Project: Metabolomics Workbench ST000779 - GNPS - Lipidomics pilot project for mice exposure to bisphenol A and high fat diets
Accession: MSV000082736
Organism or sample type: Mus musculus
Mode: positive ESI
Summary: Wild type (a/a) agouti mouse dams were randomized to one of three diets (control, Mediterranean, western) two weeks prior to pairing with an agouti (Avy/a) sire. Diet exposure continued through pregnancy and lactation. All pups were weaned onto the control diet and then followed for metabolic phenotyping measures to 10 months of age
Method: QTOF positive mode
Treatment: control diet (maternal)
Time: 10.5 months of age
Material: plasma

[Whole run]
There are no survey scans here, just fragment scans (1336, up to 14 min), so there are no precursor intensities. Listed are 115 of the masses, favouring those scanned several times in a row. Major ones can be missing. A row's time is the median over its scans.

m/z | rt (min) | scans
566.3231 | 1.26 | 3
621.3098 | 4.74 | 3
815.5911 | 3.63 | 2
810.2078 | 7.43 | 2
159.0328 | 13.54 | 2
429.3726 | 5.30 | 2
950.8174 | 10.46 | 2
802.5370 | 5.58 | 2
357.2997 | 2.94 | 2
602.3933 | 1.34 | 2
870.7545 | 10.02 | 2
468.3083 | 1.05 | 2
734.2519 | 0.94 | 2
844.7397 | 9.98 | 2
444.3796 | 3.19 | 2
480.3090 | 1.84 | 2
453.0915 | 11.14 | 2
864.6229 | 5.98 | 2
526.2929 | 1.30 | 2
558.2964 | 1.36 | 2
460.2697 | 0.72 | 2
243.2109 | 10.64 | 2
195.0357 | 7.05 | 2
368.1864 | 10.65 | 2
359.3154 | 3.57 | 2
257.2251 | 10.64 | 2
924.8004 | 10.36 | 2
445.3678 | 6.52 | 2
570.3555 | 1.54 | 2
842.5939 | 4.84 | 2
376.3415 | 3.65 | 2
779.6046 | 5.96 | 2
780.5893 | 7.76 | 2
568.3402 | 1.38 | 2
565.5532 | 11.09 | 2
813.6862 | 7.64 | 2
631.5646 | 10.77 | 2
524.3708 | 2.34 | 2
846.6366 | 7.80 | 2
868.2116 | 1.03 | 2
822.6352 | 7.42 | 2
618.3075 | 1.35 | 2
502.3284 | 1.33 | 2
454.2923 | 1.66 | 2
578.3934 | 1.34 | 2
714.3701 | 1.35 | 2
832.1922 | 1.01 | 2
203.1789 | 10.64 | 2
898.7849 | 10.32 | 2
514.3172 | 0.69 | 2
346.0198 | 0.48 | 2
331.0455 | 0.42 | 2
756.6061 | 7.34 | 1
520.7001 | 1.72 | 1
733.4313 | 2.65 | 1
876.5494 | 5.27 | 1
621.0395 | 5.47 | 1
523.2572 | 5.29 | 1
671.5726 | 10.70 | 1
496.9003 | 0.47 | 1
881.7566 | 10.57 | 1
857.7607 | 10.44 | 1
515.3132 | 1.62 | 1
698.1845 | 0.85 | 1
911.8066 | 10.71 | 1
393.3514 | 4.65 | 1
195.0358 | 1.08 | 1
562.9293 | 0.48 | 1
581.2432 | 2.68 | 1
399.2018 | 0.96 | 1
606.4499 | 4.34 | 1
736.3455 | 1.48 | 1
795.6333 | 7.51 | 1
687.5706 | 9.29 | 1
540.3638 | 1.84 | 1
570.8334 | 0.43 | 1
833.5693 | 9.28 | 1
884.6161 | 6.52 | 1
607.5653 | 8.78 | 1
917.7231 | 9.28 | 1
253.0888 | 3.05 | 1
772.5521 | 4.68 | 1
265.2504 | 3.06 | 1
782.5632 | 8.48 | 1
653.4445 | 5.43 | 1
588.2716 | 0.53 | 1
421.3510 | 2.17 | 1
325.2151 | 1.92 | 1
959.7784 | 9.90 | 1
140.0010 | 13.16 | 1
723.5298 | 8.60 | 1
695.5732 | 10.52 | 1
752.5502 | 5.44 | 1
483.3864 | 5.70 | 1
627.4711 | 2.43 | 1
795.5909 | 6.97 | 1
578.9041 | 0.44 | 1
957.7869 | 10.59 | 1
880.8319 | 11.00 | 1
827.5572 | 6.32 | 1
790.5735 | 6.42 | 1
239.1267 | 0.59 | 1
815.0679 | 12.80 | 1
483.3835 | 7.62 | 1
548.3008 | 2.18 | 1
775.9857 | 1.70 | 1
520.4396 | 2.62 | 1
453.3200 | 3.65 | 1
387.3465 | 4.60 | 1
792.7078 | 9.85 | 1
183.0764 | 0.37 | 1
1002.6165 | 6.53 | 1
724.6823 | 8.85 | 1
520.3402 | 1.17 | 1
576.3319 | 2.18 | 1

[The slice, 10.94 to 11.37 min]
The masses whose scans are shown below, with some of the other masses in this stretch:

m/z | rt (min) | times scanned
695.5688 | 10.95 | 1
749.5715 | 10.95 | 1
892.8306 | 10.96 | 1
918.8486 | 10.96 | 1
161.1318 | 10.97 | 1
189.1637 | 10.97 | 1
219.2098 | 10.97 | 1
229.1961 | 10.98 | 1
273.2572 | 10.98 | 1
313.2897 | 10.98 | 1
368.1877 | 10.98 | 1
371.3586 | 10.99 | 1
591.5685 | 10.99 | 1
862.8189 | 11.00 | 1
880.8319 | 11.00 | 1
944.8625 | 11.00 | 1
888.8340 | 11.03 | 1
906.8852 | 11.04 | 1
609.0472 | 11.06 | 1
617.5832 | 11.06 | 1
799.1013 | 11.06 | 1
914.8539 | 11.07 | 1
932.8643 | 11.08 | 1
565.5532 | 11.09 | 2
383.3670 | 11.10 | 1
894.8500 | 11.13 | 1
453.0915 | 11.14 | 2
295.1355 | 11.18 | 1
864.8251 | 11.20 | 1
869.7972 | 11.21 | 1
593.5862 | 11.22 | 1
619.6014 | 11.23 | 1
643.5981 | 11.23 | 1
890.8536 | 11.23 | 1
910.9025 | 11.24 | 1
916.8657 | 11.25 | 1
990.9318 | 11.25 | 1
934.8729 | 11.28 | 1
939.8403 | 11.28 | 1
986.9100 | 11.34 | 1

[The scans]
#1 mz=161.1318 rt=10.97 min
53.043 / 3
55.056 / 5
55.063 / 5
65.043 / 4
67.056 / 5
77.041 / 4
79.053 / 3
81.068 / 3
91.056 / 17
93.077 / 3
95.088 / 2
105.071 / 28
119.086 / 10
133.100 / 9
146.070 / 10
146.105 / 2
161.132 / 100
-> Composition C12H17+; not identified further. Possibly formed in the source.

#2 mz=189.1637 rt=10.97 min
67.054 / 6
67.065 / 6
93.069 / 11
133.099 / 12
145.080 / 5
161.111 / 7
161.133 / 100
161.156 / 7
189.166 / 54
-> Ranked ion formulas (unconfirmed): C14H21+ 0.70. If C14H21+: assigned product ions: 161.133 C12H17+, 67.054 C5H7+. Losses from the precursor: C2H4 to 161.133.

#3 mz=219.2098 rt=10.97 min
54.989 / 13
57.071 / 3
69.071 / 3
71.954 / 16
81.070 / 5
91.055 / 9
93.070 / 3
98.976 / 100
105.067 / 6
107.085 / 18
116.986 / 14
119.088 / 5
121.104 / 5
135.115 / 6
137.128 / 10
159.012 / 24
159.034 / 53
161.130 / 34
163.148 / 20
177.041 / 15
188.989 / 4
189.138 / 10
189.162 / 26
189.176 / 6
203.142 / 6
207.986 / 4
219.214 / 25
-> Tentative composition C16H27+. The call may need more than this one scan. Some main peaks are unassigned, so the spectrum may be mixed.

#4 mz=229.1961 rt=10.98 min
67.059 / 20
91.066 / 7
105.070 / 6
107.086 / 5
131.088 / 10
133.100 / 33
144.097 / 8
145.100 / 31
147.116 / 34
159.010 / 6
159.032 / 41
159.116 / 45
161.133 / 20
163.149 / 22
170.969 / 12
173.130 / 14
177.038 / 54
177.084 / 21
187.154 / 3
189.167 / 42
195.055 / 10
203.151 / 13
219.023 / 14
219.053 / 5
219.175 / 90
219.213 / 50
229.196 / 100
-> Tentative composition C17H25+. The call may need more than this one scan. Some main peaks are unassigned, so the spectrum may be mixed.

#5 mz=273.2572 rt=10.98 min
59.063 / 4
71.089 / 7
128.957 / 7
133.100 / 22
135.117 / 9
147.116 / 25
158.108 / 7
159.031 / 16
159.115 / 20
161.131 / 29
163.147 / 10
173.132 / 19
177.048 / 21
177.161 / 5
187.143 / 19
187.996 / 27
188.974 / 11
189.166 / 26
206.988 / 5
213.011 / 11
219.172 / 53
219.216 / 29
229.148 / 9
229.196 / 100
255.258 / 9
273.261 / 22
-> Tentative composition C20H33+.

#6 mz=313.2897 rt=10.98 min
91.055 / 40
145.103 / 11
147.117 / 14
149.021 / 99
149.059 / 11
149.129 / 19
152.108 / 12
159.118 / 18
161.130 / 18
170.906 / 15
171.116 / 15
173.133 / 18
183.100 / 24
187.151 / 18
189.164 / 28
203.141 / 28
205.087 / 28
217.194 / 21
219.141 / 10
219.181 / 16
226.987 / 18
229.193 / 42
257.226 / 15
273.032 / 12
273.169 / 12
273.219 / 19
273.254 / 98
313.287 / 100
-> Small ions: 173.133 C13H17+, 159.118 C12H15+, 147.117 C11H15+, 91.055 C7H7+. Commonly read as 91.055 (benzyl or tropylium), though other structures fit.

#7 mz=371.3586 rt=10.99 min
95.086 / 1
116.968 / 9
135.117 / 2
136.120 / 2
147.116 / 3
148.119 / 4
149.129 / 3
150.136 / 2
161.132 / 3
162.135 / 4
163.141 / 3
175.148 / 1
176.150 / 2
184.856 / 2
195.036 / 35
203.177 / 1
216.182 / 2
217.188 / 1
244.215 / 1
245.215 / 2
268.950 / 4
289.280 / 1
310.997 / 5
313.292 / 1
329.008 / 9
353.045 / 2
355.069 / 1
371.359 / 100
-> Small ions: 149.129 C6H17N2O2+, 135.117 C10H15+.

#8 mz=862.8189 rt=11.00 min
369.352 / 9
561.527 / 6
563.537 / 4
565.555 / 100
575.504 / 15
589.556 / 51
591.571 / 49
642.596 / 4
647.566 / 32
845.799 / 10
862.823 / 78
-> Tentative composition C55H108NO5+.
Annotated peaks:
- 862.823 precursor
- 845.799 C55H105O5+ (NH3 lost)
- 591.571 C39H75O3+
- 589.556 C39H73O3+
- 565.555 C37H73O3+
- 561.527 C37H69O3+
- 369.352 C27H45+

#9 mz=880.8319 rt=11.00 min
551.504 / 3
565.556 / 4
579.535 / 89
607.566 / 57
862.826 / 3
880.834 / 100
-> Lipid: TG 52:0 (C55H106O6, [M+NH4]+).
Annotated peaks:
- 880.834 precursor
- 607.566 C39H75O4+
- 579.535 C37H71O4+
- 565.556 C37H73O3+

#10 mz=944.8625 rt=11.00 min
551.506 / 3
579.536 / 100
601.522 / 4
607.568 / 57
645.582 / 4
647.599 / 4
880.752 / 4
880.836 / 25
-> Composition C60H114NO6+; not identified further.
Annotated peaks:
- 880.836 C55H110NO6+ (C5H4 lost)
- 647.599 C42H79O4+
- 645.582 C42H77O4+
- 607.568 C39H75O4+
- 579.536 C37H71O4+

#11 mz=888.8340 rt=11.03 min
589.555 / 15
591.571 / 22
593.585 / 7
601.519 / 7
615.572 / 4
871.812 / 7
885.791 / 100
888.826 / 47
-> Tentative composition C57H110NO5+. This ion alone may not settle the call. Some main peaks are unassigned, so the spectrum may be mixed.

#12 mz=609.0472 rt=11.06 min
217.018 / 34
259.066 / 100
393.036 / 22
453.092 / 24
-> Ranked ion formulas (unconfirmed): C14H27O22P2+ 0.17; C19H23NaO19P+ 0.09.

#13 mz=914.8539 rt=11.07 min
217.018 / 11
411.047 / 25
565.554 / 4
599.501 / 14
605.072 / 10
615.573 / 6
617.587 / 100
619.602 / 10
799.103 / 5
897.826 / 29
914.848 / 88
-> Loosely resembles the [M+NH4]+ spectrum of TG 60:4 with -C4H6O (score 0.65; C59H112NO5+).

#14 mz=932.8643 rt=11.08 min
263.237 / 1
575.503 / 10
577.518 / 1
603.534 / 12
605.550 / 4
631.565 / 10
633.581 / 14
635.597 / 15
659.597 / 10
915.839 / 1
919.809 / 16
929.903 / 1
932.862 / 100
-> triacylglycerol; TG 56:2; C59H110O6; [M+NH4]+.
Annotated peaks:
- 932.862 precursor
- 915.839 C59H111O6+ (NH3 lost)
- 659.597 C43H79O4+
- 635.597 C41H79O4+
- 633.581 C41H77O4+
- 631.565 C41H75O4+
- 605.550 C39H73O4+
- 603.534 C39H71O4+
- 577.518 C37H69O4+
- 575.503 C37H67O4+

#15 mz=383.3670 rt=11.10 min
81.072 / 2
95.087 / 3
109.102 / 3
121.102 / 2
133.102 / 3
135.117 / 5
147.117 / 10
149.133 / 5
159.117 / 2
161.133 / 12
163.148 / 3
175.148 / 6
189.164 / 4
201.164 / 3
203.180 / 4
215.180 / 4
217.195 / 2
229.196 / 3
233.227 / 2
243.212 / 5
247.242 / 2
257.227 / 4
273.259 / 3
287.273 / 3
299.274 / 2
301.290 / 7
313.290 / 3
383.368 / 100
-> Composition C28H47+; not identified further.
Annotated peaks:
- 383.368 precursor
- 313.290 C23H37+ (C5H10 lost)
- 301.290 C22H37+ (C6H10 lost)
- 299.274 C22H35+ (C6H12 lost)
- 287.273 C21H35+ (C7H12 lost)
- 273.259 C20H33+ (C8H14 lost)
- 257.227 C19H29+ (C9H18 lost)
- 247.242 C18H31+ (C10H16 lost)
- 243.212 C18H27+ (C10H20 lost)
- 233.227 C17H29+ (C11H18 lost)
- 229.196 C17H25+ (C11H22 lost)
- 217.195 C16H25+ (C12H22 lost)
- 215.180 C16H23+ (C12H24 lost)
- 203.180 C15H23+ (C13H24 lost)
- 201.164 C15H21+ (C13H26 lost)
- 189.164 C14H21+ (C14H26 lost)
- 175.148 C13H19+
- 163.148 C12H19+
- 161.133 C12H17+
- 159.117 C12H15+
- 149.133 C11H17+
- 147.117 C11H15+
- 135.117 C10H15+
- 133.102 C10H13+
- 121.102 C9H13+
- 109.102 C8H13+
- 95.087 C7H11+

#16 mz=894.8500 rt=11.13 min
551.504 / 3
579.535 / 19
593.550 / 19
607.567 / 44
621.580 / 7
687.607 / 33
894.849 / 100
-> Level 3: TG 53:0 | C56H108O6 | [M+NH4]+.
Annotated peaks:
- 894.849 precursor
- 621.580 C40H77O4+
- 607.567 C39H75O4+
- 593.550 C38H73O4+
- 579.535 C37H71O4+
- 551.504 C35H67O4+

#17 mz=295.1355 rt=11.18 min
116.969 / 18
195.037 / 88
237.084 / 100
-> Ranked ion formulas (unconfirmed): C17H16FN4+ 0.11.

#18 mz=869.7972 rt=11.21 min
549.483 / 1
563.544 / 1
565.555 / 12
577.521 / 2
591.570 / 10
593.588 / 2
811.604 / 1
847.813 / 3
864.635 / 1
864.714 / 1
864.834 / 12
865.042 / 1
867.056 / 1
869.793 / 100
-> Tentative composition C55H106NaO5+. This ion alone may not settle the call.
Annotated peaks:
- 869.793 precursor
- 593.588 C39H77O3+
- 565.555 C37H73O3+
- 563.544 C37H71O3+

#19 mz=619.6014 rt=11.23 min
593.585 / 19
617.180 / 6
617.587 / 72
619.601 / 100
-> Reads as inorganic or metal-containing ion.

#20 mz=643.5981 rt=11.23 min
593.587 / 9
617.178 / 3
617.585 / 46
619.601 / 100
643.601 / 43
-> Reads as inorganic or metal-containing ion.

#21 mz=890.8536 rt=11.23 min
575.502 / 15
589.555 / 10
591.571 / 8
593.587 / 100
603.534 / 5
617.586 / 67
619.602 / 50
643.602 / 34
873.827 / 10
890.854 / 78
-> Tentative composition C57H112NO5+.
Annotated peaks:
- 890.854 precursor
- 873.827 C57H109O5+ (NH3 lost)
- 619.602 C41H79O3+
- 617.586 C41H77O3+
- 593.587 C39H77O3+
- 591.571 C39H75O3+
- 589.555 C39H73O3+

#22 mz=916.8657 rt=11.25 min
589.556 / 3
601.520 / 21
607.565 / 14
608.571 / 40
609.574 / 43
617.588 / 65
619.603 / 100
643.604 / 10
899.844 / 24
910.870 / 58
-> Tentative composition C59H114NO5+.
Annotated peaks:
- 899.844 C59H111O5+ (NH3 lost)
- 643.604 C43H79O3+
- 619.603 C41H79O3+
- 617.588 C41H77O3+
- 607.565 C39H75O4+

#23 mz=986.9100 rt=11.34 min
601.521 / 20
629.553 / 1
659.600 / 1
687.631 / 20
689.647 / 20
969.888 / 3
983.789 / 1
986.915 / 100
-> Level 3: TG 60:3 | C63H116O6 | [M+NH4]+.
Annotated peaks:
- 986.915 precursor
- 969.888 C63H117O6+ (NH3 lost)
- 689.647 C45H85O4+
- 687.631 C45H83O4+
- 659.600 C43H79O4+
- 629.553 C41H73O4+
- 601.521 C39H69O4+

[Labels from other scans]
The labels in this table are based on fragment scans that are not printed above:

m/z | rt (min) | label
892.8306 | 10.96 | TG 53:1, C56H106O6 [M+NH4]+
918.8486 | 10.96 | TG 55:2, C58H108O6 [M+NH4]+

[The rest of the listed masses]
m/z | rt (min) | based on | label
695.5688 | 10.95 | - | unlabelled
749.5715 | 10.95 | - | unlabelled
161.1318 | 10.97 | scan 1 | probably C12H17+
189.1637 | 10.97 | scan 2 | unlabelled
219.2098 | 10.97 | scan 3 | tentatively C16H27+ (the spectrum may be mixed)
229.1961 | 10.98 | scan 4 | tentatively C17H25+ (the spectrum may be mixed)
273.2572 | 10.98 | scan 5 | tentatively C20H33+
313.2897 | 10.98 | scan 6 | unlabelled
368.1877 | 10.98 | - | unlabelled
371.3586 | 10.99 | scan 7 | unlabelled
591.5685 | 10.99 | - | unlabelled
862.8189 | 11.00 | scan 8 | tentatively C55H108NO5+
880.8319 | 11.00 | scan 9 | TG 52:0, C55H106O6 [M+NH4]+
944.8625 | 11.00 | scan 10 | C60H114NO6+
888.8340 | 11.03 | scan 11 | tentatively C57H110NO5+ (the spectrum may be mixed)
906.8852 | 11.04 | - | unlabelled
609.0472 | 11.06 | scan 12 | unlabelled
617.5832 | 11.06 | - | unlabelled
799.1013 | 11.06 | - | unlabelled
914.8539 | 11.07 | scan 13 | unlabelled
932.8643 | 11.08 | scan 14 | TG 56:2, C59H110O6 [M+NH4]+
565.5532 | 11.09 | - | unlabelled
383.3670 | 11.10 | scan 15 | C28H47+
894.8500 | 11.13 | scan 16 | TG 53:0, C56H108O6 [M+NH4]+
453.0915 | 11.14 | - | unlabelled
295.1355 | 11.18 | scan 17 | unlabelled
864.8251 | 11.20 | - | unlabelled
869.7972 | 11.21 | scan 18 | tentatively C55H106NaO5+
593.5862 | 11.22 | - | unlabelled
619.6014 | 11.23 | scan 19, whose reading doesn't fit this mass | unlabelled
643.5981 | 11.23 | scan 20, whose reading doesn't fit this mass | unlabelled
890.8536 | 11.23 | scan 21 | tentatively C57H112NO5+
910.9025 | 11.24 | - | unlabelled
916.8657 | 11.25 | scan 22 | tentatively C59H114NO5+
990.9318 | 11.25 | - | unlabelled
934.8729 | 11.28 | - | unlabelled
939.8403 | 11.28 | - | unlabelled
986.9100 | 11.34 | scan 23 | TG 60:3, C63H116O6 [M+NH4]+